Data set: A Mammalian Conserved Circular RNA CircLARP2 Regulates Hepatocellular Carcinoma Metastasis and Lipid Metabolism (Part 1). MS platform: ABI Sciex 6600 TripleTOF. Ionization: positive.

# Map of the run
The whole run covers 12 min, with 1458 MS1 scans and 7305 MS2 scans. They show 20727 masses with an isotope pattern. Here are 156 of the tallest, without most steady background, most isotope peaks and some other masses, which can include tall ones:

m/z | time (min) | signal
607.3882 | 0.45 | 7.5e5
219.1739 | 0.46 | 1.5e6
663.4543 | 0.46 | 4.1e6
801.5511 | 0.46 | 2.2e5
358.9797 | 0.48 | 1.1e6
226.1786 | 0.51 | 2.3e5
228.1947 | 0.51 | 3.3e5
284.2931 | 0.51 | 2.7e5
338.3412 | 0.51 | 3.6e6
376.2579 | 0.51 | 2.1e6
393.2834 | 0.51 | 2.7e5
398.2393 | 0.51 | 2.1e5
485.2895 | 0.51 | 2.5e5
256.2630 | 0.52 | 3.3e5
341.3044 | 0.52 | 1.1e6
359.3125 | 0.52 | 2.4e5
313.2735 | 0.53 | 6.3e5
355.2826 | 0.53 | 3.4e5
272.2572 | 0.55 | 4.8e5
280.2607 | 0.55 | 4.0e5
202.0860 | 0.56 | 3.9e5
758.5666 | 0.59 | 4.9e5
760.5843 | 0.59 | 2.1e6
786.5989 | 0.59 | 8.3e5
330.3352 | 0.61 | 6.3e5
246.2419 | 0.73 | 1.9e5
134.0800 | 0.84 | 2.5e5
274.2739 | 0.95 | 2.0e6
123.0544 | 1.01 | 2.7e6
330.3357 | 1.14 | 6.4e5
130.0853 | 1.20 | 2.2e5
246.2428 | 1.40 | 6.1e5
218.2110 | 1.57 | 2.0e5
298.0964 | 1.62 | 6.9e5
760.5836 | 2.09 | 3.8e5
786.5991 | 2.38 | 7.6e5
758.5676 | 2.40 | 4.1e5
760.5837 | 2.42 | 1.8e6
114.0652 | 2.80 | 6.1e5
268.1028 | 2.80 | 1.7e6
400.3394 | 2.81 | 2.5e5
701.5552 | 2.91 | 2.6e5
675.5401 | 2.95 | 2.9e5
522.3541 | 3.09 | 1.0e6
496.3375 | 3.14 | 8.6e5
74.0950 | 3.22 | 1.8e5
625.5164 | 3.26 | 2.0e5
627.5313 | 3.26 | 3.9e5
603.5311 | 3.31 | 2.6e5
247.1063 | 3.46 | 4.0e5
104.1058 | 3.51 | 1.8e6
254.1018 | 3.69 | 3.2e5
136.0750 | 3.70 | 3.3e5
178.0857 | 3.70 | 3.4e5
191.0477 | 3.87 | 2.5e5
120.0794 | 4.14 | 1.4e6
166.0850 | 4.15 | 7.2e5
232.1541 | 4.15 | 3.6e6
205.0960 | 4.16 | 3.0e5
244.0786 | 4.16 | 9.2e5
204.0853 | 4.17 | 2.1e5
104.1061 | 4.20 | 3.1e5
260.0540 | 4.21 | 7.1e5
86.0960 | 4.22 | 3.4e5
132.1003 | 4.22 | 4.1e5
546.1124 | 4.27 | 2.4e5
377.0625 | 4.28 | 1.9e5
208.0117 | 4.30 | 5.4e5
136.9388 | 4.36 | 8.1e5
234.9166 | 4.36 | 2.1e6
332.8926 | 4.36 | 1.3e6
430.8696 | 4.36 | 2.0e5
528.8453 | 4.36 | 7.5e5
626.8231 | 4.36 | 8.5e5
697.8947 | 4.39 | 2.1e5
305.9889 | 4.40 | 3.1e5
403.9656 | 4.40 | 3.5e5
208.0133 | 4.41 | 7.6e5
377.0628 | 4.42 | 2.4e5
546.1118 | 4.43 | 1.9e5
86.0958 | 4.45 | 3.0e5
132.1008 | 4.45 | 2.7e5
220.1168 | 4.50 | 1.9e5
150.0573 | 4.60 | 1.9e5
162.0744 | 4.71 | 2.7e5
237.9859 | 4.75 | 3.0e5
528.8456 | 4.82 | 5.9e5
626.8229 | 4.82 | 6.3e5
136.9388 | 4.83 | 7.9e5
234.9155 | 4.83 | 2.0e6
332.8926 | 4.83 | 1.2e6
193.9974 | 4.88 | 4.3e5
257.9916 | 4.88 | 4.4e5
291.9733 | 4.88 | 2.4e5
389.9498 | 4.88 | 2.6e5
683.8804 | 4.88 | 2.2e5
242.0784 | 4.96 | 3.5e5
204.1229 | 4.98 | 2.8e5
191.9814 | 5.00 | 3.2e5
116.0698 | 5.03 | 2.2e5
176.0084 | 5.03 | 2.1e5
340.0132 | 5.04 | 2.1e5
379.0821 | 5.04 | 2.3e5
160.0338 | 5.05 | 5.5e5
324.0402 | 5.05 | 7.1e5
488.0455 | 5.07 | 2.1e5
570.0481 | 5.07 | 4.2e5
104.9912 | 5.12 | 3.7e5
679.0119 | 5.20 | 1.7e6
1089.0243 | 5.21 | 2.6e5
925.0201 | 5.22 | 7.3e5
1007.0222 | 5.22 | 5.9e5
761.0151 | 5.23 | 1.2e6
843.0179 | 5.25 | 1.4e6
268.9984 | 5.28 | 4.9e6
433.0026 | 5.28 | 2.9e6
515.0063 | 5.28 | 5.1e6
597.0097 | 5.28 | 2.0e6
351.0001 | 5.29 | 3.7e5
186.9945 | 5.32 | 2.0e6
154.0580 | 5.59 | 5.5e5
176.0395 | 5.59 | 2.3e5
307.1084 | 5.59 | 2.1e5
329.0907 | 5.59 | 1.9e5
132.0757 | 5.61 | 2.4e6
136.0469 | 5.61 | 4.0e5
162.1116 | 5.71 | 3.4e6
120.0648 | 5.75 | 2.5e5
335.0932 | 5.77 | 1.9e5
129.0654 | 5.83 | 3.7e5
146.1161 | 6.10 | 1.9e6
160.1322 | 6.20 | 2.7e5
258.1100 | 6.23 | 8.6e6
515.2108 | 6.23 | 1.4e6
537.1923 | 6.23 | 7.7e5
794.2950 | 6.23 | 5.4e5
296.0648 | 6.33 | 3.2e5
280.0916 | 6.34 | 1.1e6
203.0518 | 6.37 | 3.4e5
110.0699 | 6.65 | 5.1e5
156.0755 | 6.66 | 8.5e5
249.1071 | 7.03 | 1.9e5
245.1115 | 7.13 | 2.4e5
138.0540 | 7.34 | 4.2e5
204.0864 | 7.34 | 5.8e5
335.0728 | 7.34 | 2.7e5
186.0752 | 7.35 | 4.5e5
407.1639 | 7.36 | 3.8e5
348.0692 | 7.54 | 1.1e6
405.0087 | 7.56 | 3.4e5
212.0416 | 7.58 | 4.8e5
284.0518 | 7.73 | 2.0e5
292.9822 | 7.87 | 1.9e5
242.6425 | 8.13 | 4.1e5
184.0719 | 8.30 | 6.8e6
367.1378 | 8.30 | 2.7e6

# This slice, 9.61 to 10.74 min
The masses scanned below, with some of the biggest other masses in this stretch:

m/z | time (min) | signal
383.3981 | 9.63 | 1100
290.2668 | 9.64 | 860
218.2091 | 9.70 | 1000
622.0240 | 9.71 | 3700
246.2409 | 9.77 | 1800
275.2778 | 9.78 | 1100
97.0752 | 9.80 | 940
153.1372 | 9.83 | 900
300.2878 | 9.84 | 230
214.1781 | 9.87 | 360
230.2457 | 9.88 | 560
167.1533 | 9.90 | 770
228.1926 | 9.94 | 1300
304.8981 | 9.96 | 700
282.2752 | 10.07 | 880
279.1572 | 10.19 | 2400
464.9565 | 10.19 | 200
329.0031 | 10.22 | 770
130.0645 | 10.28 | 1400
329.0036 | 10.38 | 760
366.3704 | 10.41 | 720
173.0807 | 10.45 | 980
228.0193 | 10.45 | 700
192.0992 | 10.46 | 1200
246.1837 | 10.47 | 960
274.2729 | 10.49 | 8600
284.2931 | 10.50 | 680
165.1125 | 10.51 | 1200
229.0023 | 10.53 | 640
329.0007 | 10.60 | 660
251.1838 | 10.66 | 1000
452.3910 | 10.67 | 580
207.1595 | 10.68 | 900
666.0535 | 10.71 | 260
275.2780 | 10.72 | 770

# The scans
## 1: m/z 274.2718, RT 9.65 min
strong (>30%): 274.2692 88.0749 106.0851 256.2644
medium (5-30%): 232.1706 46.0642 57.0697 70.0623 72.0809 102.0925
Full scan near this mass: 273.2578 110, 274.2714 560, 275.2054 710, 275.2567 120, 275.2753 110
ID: Ranked ion formulas (unconfirmed): C16H36NO2+ 0.58. If right, neutral C16H35NO2, [M+H]+. Under C16H36NO2+: fragments: 256.2644 C16H34NO+, 106.0851 C4H12NO2+, 102.0925 C5H12NO+, 88.0749 C4H10NO+, 72.0809 C4H10N+, 57.0697 C4H9+, 46.0642 C2H8N+. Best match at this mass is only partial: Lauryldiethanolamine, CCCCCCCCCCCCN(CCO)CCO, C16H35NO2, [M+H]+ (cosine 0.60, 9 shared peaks).

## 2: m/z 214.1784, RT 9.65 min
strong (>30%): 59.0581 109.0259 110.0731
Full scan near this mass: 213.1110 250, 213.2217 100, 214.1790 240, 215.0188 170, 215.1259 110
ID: Ion formula C12H24NO2+; adduct and structure open. A better scan would help confirm this. Some main peaks are unassigned, so the spectrum may be mixed. The spectrum may be mixed.

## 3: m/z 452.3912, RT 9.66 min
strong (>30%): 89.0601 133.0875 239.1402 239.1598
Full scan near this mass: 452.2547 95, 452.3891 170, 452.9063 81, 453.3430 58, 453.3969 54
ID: Ion formula C24H54NO6+; adduct and structure open. Likely class: Organooxygen compounds. A better scan would help confirm this. The spectrum may be mixed.

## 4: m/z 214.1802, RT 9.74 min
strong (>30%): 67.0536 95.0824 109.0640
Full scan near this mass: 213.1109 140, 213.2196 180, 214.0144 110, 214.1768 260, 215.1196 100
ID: Ion formula C12H24NO2+; adduct and structure open.
Annotated peaks:
109.0640 C7H9O+
67.0536 C5H7+

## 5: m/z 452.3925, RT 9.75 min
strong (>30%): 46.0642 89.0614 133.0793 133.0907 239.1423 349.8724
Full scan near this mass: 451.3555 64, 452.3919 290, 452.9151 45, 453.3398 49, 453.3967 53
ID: Ion formula C24H54NO6+; adduct and structure open. A better scan would help confirm this. Some main peaks are unassigned, so the spectrum may be mixed. The spectrum may be mixed.

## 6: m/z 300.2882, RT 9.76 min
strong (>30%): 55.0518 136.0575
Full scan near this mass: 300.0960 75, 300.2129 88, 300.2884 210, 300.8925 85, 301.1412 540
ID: Ion formula probably C18H38NO2+. A better scan would help confirm this. Some main peaks are unassigned, so the spectrum may be mixed. The spectrum may be mixed.

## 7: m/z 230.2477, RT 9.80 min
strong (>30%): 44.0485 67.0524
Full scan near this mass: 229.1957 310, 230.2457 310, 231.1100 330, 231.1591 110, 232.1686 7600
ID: Likely formula C14H31NO ([M+H]+, ion C14H32NO+). A better scan would help confirm this.
Annotated peaks:
44.0485 C2H6N+

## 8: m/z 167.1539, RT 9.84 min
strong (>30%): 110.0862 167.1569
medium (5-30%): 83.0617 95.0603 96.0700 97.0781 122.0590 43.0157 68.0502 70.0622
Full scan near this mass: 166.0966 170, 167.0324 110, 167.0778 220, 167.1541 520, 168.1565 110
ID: Small ions: 95.0603 C5H7N2+, 83.0617 C4H7N2+, 68.0502 C4H6N+. No confident formula. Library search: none.

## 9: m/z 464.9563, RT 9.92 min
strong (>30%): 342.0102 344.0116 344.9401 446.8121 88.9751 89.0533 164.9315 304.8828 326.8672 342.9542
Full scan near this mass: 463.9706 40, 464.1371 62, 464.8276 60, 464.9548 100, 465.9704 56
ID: Tentatively Fluazinam, O=[N+]([O-])c1cc(C(F)(F)F)c(Cl)c([N+](=O)[O-])c1Nc1ncc(C(F)(F)F)cc1Cl (C13H4Cl2F6N4O4, [M+H]+). Some main peaks are unassigned, so the spectrum may be mixed. The spectrum may be mixed.

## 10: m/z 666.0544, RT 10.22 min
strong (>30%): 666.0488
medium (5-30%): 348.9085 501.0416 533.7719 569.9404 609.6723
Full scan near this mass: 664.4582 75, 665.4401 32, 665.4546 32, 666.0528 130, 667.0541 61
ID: Likely inorganic or metal-containing ion. The spectrum may be mixed.

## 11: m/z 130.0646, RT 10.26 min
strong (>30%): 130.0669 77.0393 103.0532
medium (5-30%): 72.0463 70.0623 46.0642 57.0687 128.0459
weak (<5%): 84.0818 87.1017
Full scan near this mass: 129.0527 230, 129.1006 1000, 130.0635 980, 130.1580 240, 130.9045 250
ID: Precursor loses HCN to 103.0532. Small ions: 77.0393 C6H5+. No confident formula. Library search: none.

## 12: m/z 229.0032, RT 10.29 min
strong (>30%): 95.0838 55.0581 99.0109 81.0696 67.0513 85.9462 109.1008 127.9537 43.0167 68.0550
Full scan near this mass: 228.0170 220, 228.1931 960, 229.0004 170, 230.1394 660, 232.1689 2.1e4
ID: No confident formula. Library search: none. The spectrum may be mixed.

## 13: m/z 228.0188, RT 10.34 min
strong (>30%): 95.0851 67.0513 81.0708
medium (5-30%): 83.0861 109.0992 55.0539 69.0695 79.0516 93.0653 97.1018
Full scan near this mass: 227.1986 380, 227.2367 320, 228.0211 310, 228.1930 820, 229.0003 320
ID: No confident formula. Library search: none. The spectrum may be mixed.

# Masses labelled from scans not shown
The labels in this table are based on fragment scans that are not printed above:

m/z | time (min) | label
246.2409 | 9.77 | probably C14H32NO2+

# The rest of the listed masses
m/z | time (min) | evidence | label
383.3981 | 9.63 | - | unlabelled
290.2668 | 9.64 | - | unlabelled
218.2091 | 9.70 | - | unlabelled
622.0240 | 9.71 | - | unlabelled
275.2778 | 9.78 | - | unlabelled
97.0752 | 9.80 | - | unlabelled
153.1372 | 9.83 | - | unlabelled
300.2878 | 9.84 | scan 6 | tentatively C18H38NO2+ (the spectrum may be mixed)
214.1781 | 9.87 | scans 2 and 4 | probably C12H24NO2+ (the spectrum may be mixed)
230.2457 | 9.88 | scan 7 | probably C14H31NO [M+H]+
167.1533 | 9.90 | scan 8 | unlabelled
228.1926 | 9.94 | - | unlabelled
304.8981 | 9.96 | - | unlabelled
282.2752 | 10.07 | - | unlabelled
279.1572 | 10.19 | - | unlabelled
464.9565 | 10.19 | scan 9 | tentatively Fluazinam, C13H4Cl2F6N4O4 [M+H]+ (the spectrum may be mixed)
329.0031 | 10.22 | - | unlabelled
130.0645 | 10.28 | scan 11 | unlabelled
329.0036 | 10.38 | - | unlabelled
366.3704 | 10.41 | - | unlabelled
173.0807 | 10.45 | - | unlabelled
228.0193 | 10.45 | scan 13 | unlabelled
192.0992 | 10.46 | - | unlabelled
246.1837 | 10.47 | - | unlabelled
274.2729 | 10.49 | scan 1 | unlabelled
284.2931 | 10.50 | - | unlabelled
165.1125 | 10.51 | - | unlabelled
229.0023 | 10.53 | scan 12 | unlabelled
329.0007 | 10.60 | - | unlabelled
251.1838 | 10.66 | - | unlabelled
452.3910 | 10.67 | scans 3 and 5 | probably C24H54NO6+ (the spectrum may be mixed)
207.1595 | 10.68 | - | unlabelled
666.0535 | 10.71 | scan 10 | probably an inorganic or metal-containing ion
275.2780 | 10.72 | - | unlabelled